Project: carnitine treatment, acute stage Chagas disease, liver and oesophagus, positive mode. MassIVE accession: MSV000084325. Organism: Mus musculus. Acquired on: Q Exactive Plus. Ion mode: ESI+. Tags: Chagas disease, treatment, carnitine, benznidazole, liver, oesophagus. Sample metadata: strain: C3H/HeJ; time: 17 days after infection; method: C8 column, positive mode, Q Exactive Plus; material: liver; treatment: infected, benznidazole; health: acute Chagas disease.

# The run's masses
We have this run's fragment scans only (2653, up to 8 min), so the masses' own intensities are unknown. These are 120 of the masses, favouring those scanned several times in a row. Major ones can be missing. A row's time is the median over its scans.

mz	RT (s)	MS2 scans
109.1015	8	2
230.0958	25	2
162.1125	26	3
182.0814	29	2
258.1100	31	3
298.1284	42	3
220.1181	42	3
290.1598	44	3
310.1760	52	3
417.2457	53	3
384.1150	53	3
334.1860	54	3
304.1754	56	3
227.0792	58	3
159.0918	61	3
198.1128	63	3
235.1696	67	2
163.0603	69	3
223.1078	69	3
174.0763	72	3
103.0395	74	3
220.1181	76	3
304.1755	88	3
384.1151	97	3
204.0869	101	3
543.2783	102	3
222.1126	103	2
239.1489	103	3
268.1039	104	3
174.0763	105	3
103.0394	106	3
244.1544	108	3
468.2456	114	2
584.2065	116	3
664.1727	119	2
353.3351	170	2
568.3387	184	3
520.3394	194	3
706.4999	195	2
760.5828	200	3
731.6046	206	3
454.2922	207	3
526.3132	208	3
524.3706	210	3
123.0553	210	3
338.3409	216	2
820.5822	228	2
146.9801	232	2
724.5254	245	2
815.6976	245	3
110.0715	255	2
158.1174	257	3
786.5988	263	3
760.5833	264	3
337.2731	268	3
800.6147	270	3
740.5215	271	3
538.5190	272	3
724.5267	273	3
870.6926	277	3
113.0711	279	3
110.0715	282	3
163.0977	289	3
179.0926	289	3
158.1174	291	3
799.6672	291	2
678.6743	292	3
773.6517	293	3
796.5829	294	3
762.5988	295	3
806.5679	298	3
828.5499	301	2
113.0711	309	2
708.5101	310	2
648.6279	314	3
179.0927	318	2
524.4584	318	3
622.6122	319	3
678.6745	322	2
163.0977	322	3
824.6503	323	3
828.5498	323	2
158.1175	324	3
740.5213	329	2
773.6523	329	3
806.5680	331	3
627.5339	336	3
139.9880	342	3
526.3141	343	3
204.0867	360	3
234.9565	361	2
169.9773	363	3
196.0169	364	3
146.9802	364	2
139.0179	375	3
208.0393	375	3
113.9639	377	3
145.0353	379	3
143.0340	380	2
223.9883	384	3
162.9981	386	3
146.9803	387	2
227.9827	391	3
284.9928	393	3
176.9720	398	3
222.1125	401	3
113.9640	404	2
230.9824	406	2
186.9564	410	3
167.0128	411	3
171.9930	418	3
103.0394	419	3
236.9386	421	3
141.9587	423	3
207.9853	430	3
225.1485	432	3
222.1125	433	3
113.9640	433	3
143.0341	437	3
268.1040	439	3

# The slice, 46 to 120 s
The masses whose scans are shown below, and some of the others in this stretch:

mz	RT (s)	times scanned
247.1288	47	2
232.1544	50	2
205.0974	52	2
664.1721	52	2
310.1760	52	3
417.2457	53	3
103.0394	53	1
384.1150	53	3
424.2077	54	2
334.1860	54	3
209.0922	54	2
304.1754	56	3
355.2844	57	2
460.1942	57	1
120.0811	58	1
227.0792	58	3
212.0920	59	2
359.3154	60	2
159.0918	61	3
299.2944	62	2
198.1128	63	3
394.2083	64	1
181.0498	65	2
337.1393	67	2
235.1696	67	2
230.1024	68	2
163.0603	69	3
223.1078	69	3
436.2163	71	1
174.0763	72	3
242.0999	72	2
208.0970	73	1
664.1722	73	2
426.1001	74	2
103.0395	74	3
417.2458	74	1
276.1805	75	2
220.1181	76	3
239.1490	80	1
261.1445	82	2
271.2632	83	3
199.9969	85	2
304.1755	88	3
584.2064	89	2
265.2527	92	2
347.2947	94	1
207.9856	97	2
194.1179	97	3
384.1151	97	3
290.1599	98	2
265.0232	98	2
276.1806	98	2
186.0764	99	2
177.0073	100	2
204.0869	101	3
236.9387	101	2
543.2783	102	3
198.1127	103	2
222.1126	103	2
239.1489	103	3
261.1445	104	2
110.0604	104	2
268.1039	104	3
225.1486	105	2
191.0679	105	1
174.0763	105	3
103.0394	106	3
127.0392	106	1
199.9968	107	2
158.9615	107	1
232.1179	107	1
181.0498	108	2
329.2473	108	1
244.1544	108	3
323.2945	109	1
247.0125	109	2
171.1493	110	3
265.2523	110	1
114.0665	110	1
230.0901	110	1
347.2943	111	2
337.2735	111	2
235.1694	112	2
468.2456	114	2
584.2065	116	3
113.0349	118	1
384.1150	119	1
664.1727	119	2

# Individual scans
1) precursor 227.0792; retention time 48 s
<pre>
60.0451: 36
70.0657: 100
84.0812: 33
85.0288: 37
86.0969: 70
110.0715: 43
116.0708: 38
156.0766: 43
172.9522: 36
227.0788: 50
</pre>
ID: Ion formula probably C11H12N2NaO2+. This spectrum alone may not be enough to confirm it.
Candidates for C11H12N2O2 [M+Na]+, with the chance of each:
- Tryptophan, NC(Cc1c[nH]c2ccccc12)C(=O)O (0.22)
- something else (0.78)
Annotated peaks:
- 60.0451 C2H6NO+
- 70.0657 C4H8N+
- 84.0812 C5H10N+
- 85.0288 C4H5O2+
- 116.0708 C5H10NO2+
- 227.0788 C11H12N2NaO2+ precursor

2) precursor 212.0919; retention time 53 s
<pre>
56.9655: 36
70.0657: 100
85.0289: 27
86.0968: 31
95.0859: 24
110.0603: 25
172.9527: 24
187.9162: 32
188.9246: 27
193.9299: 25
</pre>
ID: Ion formula probably C10H14NO4+.
Candidates for C10H13NO4 [M+H]+, with the chance of each:
- Farinomalein, CC(C)C1=CC(=O)N(CCC(=O)O)C1=O (0.15)
- something else (0.85)
Annotated peaks:
- 70.0657 C4H8N+
- 85.0289 C4H5O2+
- 95.0859 C7H11+
- 110.0603 C6H8NO+

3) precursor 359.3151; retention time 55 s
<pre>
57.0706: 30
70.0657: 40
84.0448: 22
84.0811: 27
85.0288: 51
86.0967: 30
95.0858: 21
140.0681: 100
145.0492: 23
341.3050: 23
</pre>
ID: Losses from the precursor: H2O to 341.3050. By mass alone: 95.0858 C7H11+, 86.0967 C5H12N+, 85.0288 C4H5O2+, 84.0811 C5H10N+, 84.0448 C4H6NO+, 70.0657 C4H8N+, 57.0706 C4H9+. Possible markers: 86.0967 (leucine or isoleucine immonium), 84.0811 (lysine or pipecolate immonium), 84.0448 (glutamate or glutamine fragment). Formula: undetermined. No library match.

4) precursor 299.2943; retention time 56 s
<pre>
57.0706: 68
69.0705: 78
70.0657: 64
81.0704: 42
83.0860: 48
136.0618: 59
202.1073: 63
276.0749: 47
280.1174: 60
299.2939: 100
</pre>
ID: By mass alone: 83.0860 C6H11+, 81.0704 C6H9+, 70.0657 C4H8N+, 69.0705 C5H9+, 57.0706 C4H9+. Possible markers: 70.0657 (proline immonium). Formula: undetermined. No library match.

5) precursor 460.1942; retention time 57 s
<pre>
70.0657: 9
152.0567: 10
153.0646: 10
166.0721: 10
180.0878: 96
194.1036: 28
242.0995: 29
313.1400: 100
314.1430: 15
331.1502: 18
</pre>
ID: [M+H]+ of C20H25N7O6, probably 5-methyltetrahydrofolic acid, CN1c2c(nc(N)[nH]c2=O)NCC1CNc1ccc(C(=O)NC(CCC(=O)O)C(=O)O)cc1. Likely class: Pteridines and derivatives.
Candidates for C20H25N7O6 [M+H]+, with the chance of each:
- 5-methyltetrahydrofolic acid, CN1c2c(nc(N)[nH]c2=O)NCC1CNc1ccc(C(=O)NC(CCC(=O)O)C(=O)O)cc1 (0.75)
- Nc1nc2c(c(=O)[nH]1)NC(CCNc1ccc(C(=O)NC(CCC(=O)O)C(=O)O)cc1)CN2 (0.06)
- NC1NC(=O)C2=C(NCC3CN(c4ccc(C(=O)NC(CCC(=O)O)C(=O)O)cc4)CN23)N1 (0.06)
- Cn1c(N)nc(=O)c2c1NCC(CNc1ccc(C(=O)NC(CCC(=O)O)C(=O)O)cc1)N2 (0.04)
- something else (0.09)
Annotated peaks:
- 70.0657 C4H8N+
- 152.0567 C5H6N5O+
- 153.0646 C5H7N5O+•
- 242.0995 C7H12N7O3+

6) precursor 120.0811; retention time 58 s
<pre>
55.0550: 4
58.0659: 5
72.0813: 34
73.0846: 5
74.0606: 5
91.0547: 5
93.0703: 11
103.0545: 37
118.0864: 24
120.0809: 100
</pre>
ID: Ion formula C8H10N+; adduct and structure open.

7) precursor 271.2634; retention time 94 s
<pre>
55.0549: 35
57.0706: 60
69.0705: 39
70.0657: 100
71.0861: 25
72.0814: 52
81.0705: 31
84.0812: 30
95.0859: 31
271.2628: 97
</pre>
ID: By mass alone: 71.0861 C5H11+, 70.0657 C4H8N+, 69.0705 C5H9+, 57.0706 C4H9+, 55.0549 C4H7+. Possible markers: 70.0657 (proline immonium). Formula: undetermined. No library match.

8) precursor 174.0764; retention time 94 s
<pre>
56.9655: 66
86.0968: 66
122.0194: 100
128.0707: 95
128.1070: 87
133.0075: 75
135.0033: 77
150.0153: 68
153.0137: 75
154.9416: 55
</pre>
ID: Ion formula C7H12NO4+; adduct and structure open. A better scan would help confirm this. Some main peaks are unassigned, so the spectrum may be mixed.

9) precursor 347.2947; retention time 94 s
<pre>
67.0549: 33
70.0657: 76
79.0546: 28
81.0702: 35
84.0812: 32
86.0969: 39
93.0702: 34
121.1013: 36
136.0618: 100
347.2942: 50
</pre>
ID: By mass alone: 121.1013 C9H13+, 93.0702 C7H9+, 86.0969 C5H12N+, 84.0812 C5H10N+, 81.0702 C6H9+, 79.0546 C6H7+, 70.0657 C4H8N+, 67.0549 C5H7+. Possible markers: 86.0969 (leucine or isoleucine immonium), 84.0812 (lysine or pipecolate immonium), 70.0657 (proline immonium). Formula: undetermined. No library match.

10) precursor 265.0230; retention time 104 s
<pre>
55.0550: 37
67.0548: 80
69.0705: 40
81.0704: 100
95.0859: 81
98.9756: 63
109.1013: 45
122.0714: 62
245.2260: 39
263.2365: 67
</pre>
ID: By mass alone: 55.0550 C4H7+. Formula: undetermined. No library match.

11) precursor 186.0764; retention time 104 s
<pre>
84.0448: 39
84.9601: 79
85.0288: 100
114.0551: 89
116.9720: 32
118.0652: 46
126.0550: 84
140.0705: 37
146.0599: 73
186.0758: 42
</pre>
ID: Ion formula probably C8H12NO4+.

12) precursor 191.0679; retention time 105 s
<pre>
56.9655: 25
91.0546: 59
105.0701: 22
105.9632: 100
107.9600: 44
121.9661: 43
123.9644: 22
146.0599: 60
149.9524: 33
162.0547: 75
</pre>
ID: By mass alone: 105.0701 C8H9+, 91.0546 C7H7+. Possible markers: 91.0546 (benzyl or tropylium). Formula: undetermined. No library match.

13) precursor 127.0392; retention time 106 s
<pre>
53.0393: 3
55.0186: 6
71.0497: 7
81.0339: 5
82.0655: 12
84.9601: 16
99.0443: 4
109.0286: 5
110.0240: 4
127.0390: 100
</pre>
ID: Ion formula probably C6H7O3+.

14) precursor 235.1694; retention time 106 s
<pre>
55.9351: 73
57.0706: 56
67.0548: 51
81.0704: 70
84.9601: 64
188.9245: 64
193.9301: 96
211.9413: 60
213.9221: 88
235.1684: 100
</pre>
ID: By mass alone: 81.0704 C6H9+, 67.0548 C5H7+, 57.0706 C4H9+. Formula: undetermined. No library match.

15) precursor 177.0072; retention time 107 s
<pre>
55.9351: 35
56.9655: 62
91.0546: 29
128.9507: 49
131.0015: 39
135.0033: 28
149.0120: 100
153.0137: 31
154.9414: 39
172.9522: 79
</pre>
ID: Likely iron adduct ion: FeC2H9N4O2+.

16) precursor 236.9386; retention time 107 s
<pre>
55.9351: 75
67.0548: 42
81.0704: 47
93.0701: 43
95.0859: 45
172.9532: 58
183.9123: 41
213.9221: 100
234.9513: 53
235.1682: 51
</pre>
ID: Formula: undetermined. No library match.

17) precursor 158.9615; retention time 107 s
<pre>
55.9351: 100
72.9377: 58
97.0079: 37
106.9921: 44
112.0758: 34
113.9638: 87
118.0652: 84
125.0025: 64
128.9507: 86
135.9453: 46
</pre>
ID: Reads as salt cluster ion.

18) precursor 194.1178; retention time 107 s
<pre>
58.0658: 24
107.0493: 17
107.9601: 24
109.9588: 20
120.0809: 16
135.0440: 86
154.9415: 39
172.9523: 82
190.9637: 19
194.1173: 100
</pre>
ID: C11H16NO2+; most likely C11H15NO2 as [M+H]+. No structure assigned.
Annotated peaks:
- 58.0658 C3H8N+
- 107.0493 C7H7O+ (loss of C4H9NO)
- 120.0809 C8H10N+ (loss of C3H6O2)
- 135.0440 C8H7O2+ (loss of C3H9N)
- 194.1173 C11H16NO2+ precursor

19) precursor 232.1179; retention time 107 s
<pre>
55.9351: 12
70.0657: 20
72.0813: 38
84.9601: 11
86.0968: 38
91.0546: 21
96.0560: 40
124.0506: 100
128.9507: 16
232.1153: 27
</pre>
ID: Ion formula probably C10H18NO5+. This ion alone may not settle the call.

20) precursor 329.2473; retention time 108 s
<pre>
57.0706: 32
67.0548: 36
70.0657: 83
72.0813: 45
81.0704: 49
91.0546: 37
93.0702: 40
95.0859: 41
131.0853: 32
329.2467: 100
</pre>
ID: By mass alone: 131.0853 C10H11+, 95.0859 C7H11+, 93.0702 C7H9+, 91.0546 C7H7+, 81.0704 C6H9+, 72.0813 C4H10N+, 70.0657 C4H8N+, 67.0548 C5H7+, 57.0706 C4H9+. Possible markers: 91.0546 (benzyl or tropylium), 70.0657 (proline immonium). Formula: undetermined. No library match.

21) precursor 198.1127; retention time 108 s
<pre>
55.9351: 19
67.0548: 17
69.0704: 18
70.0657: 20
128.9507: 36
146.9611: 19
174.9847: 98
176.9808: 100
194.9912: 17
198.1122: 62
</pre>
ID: Ion formula C10H16NO3+; adduct and structure open.

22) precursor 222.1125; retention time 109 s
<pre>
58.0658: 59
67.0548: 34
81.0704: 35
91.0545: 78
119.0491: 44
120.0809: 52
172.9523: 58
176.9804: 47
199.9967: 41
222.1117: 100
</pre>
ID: C12H16NO3+; most likely C12H15NO3 as [M+H]+. No structure assigned. A better scan would help confirm this.
Candidates for C12H15NO3 [M+H]+, with the chance of each:
- 3-phenyl-2-(propanoylamino)propanoic acid, CCC(=O)NC(Cc1ccccc1)C(=O)O (0.20)
- something else (0.80)
Annotated peaks:
- 58.0658 C3H8N+
- 67.0548 C5H7+
- 81.0704 C6H9+
- 91.0545 C7H7+
- 119.0491 C8H7O+
- 120.0809 C8H10N+
- 222.1117 C12H16NO3+ precursor

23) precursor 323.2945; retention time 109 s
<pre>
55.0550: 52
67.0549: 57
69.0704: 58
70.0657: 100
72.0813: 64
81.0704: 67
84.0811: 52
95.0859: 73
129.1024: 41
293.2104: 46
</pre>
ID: By mass alone: 95.0859 C7H11+, 84.0811 C5H10N+, 81.0704 C6H9+, 72.0813 C4H10N+, 70.0657 C4H8N+, 69.0704 C5H9+, 67.0549 C5H7+, 55.0550 C4H7+. Possible markers: 84.0811 (lysine or pipecolate immonium), 70.0657 (proline immonium). Formula: undetermined. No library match.

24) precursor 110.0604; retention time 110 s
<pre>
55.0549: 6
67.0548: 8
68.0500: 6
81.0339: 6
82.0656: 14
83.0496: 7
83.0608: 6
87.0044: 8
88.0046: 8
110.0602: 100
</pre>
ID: C6H8NO+; most likely C6H7NO as [M+H]+. No structure assigned. A better scan would help confirm this.
Candidates for C6H7NO [M+H]+, with the chance of each:
- 2-aminophenol, Nc1ccccc1O (0.05)
- 2-methyl-4-oxopent-2-enenitrile, CC(=O)C=C(C)C#N (0.04)
- 3-oxocyclopentanecarbonitrile, N#CC1CCC(=O)C1 (0.03)
- something else (0.88)
Annotated peaks:
- 55.0549 C4H7+ (loss of C2HNO)
- 67.0548 C5H7+ (loss of HNCO)
- 68.0500 C4H6N+ (loss of C2H2O)
- 81.0339 C5H5O+ (loss of CH3N)
- 82.0656 C5H8N+ (loss of CO)
- 83.0496 C5H7O+ (loss of HCN)
- 110.0602 C6H8NO+ precursor

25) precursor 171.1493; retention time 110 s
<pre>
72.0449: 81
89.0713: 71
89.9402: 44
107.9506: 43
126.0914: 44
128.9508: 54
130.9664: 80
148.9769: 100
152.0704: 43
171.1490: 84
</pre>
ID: Ion formula probably C9H19N2O+. A better scan would help confirm this.

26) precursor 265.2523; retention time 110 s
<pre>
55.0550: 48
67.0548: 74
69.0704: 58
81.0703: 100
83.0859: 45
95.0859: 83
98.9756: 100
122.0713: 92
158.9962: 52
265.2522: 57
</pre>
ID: By mass alone: 95.0859 C7H11+, 83.0859 C6H11+, 81.0703 C6H9+, 69.0704 C5H9+, 67.0548 C5H7+, 55.0550 C4H7+. Formula: undetermined. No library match.

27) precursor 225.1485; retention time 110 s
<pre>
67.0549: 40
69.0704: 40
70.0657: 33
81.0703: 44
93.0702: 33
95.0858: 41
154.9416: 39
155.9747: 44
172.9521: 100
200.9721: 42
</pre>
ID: By mass alone: 95.0858 C7H11+, 93.0702 C7H9+, 81.0703 C6H9+, 69.0704 C5H9+, 67.0549 C5H7+. Formula: undetermined. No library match.

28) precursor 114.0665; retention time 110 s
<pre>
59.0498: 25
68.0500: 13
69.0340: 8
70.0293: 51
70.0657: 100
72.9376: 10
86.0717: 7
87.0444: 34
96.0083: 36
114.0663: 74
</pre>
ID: Ion formula probably C4H8N3O+.

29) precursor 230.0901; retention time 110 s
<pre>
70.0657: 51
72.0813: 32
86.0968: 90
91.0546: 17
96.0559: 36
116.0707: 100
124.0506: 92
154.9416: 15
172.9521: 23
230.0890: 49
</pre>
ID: By mass alone: 124.0506 C5H6N3O+, 91.0546 C7H7+, 72.0813 C4H10N+, 70.0657 C4H8N+. Possible markers: 91.0546 (benzyl or tropylium), 70.0657 (proline immonium). Formula: undetermined. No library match.

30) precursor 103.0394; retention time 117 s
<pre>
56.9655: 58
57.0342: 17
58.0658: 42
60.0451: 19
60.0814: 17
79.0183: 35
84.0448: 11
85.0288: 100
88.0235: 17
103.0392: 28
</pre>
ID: C4H7O3+; most likely C4H6O3 as [M+H]+. No structure assigned. Some main peaks are unassigned, so the spectrum may be mixed.

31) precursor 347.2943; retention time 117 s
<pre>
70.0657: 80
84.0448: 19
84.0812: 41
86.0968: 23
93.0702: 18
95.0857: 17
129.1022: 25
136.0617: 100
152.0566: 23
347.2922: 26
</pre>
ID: By mass alone: 95.0857 C7H11+, 93.0702 C7H9+, 86.0968 C5H12N+, 84.0812 C5H10N+, 84.0448 C4H6NO+, 70.0657 C4H8N+. Possible markers: 86.0968 (leucine or isoleucine immonium), 84.0812 (lysine or pipecolate immonium), 84.0448 (glutamate or glutamine fragment). Formula: undetermined. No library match.

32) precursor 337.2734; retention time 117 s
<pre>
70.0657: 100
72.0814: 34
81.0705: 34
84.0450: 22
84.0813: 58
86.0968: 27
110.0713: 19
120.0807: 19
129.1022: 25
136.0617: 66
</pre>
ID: By mass alone: 120.0807 C8H10N+, 110.0713 C5H8N3+, 86.0968 C5H12N+, 84.0813 C5H10N+, 84.0450 C4H6NO+, 81.0705 C6H9+, 72.0814 C4H10N+, 70.0657 C4H8N+. Possible markers: 120.0807 (phenylalanine immonium), 110.0713 (histidine immonium), 86.0968 (leucine or isoleucine immonium). Formula: undetermined. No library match.

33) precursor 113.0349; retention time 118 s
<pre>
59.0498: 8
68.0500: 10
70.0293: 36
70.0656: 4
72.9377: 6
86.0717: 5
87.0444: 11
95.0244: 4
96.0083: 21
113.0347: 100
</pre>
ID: Tentatively Uracil, O=c1cc[nH]c(=O)[nH]1 (C4H4N2O2, [M+H]+). Likely class: Diazines.
Candidates for C4H4N2O2 [M+H]+, with the chance of each:
- Uracil, O=c1cc[nH]c(=O)[nH]1 (0.57)
- something else (0.43)
Annotated peaks:
- 70.0293 C3H4NO+ (loss of HNCO)
- 95.0244 C4H3N2O+ (loss of H2O)
- 96.0083 C4H2NO2+ (loss of NH3)
- 113.0347 C4H5N2O2+ precursor

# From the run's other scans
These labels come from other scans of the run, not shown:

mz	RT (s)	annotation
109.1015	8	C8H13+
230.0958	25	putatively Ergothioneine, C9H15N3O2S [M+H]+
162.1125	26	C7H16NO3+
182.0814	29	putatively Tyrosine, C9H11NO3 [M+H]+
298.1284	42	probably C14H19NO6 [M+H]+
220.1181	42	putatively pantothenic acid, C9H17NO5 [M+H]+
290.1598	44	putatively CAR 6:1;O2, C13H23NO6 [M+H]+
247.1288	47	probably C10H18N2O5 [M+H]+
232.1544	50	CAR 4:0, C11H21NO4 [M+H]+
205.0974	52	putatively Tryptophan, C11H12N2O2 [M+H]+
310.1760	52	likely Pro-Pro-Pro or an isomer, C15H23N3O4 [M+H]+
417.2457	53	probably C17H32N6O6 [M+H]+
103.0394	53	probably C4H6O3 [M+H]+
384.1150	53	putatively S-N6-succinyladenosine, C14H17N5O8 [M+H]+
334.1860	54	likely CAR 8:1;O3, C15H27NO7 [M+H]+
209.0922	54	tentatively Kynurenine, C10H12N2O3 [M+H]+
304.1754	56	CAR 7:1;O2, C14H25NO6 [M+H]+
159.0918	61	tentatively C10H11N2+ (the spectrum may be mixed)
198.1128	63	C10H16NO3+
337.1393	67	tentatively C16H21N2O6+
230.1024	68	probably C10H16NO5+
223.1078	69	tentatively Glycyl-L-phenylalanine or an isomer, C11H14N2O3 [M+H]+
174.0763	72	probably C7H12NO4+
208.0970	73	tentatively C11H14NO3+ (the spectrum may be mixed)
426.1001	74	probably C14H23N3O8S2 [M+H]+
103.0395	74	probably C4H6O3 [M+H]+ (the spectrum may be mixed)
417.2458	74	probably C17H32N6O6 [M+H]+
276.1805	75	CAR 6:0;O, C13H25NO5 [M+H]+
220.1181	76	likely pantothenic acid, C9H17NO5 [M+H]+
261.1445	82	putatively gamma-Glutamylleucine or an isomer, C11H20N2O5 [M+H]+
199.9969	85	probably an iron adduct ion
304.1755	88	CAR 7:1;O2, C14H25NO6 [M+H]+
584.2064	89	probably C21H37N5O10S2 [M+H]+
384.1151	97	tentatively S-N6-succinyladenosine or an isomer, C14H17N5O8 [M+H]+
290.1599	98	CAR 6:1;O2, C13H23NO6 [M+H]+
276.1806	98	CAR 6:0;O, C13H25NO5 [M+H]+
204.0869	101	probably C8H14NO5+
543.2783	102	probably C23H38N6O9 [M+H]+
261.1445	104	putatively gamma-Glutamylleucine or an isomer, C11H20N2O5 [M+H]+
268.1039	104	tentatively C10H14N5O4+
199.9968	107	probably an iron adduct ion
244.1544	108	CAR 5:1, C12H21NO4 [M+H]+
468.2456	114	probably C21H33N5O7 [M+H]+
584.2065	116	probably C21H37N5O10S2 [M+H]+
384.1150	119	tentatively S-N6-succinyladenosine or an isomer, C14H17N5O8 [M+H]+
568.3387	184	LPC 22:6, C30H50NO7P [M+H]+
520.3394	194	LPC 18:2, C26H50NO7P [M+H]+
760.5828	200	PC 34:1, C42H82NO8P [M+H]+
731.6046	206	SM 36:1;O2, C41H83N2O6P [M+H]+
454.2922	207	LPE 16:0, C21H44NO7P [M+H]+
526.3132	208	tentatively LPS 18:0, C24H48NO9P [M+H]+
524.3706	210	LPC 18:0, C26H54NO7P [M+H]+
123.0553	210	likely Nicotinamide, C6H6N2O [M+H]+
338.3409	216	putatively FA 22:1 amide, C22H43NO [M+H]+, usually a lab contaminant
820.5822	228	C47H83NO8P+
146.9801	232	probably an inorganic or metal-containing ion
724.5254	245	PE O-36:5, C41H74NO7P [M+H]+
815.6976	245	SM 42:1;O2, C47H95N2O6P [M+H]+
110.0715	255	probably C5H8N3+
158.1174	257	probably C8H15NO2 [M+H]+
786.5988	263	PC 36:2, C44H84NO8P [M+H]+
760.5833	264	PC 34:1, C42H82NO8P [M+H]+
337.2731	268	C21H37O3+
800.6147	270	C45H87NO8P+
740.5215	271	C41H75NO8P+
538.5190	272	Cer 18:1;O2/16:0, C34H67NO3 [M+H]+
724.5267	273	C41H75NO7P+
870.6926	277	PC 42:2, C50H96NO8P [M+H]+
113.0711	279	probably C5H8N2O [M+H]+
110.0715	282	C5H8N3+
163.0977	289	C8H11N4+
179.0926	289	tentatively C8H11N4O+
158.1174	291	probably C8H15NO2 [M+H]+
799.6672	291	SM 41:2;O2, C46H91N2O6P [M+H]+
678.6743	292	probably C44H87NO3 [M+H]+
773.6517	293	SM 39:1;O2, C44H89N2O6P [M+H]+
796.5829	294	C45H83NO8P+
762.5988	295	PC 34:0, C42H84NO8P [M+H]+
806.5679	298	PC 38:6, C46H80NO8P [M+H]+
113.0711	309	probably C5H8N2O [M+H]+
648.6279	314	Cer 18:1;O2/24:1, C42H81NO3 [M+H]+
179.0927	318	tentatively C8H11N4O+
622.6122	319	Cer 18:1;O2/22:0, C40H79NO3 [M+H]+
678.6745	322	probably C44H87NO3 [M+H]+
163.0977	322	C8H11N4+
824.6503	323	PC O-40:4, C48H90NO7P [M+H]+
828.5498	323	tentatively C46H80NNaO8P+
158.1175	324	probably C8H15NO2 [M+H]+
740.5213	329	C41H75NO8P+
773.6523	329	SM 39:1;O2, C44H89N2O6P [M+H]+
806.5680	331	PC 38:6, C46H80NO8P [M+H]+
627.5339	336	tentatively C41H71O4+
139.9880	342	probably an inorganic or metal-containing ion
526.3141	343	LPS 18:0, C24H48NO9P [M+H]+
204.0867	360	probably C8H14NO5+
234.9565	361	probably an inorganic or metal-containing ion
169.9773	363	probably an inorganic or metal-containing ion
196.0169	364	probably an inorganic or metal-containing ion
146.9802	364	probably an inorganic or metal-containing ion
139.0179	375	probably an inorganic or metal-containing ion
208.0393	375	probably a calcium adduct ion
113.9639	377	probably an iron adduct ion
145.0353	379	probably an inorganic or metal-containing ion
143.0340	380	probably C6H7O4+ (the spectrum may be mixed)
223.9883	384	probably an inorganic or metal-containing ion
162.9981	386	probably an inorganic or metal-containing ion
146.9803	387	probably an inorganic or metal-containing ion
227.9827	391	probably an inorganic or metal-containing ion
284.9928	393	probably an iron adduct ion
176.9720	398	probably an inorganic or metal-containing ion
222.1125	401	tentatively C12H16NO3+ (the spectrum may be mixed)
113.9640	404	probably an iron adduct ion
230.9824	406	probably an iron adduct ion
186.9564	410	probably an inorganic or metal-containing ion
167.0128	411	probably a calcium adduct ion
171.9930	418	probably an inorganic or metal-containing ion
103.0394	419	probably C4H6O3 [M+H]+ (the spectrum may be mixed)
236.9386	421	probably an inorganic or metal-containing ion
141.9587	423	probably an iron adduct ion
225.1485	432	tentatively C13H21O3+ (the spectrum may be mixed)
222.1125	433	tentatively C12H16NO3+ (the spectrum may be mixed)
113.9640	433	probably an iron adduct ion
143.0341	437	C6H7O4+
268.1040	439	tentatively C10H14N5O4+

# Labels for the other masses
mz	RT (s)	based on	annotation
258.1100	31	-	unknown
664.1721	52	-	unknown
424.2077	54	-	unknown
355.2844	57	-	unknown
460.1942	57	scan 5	likely 5-methyltetrahydrofolic acid, C20H25N7O6 [M+H]+
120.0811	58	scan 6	probably C8H10N+
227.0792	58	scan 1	tentatively C11H12N2NaO2+
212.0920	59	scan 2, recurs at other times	tentatively C10H14NO4+ (perhaps background, or a peak's tail)
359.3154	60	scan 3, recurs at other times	unknown (perhaps background, or a peak's tail)
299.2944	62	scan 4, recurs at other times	unknown (perhaps background, or a peak's tail)
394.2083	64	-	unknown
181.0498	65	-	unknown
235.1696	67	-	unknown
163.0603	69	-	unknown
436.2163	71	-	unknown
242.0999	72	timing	probably [M+Na]+ of the molecule that gives 220.1181 (likely pantothenic acid)
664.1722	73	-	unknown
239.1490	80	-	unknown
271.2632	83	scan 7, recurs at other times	unknown (perhaps background, or a peak's tail)
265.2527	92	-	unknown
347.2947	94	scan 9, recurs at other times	unknown (perhaps background, or a peak's tail)
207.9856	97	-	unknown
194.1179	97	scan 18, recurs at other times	probably C11H15NO2 [M+H]+ (perhaps background, or a peak's tail)
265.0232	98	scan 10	unknown
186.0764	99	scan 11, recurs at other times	tentatively C8H12NO4+ (perhaps background, or a peak's tail)
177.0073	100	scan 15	probably an iron adduct ion
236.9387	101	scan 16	unknown
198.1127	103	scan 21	probably C10H16NO3+
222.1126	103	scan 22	probably C12H15NO3 [M+H]+
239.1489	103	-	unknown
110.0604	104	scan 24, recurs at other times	probably C6H7NO [M+H]+ (perhaps background, or a peak's tail)
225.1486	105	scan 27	unknown
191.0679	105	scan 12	unknown
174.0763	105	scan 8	probably C7H12NO4+ (the spectrum may be mixed)
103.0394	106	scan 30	probably C4H6O3 [M+H]+ (the spectrum may be mixed)
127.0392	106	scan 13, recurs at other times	tentatively C6H7O3+ (perhaps background, or a peak's tail)
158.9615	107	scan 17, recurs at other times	probably a salt cluster ion (perhaps background, or a peak's tail)
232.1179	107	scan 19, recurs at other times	tentatively C10H18NO5+ (perhaps background, or a peak's tail)
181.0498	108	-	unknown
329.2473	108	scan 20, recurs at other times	unknown (perhaps background, or a peak's tail)
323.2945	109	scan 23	unknown
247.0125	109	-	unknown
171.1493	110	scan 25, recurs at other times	tentatively C9H19N2O+ (perhaps background, or a peak's tail)
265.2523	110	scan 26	unknown
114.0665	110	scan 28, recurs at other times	tentatively C4H8N3O+ (perhaps background, or a peak's tail)
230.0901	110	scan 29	unknown
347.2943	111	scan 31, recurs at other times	unknown (perhaps background, or a peak's tail)
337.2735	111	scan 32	unknown
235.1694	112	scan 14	unknown
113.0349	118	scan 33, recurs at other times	tentatively Uracil, C4H4N2O2 [M+H]+ (perhaps background, or a peak's tail)
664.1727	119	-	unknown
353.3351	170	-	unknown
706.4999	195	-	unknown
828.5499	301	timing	probably [M+Na]+ of the molecule that gives 806.5679 (PC 38:6)
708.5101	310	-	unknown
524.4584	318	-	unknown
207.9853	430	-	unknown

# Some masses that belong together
- At 76 s, 2 masses probably come from one molecule, likely pantothenic acid (C9H17NO5): 220.1181 [M+H]+ and 242.0999 [M+Na]+.
- At 298 s, 2 masses probably come from one molecule, PC 38:6 (C46H80NO8P): 806.5679 [M+H]+ and 828.5499 [M+Na]+.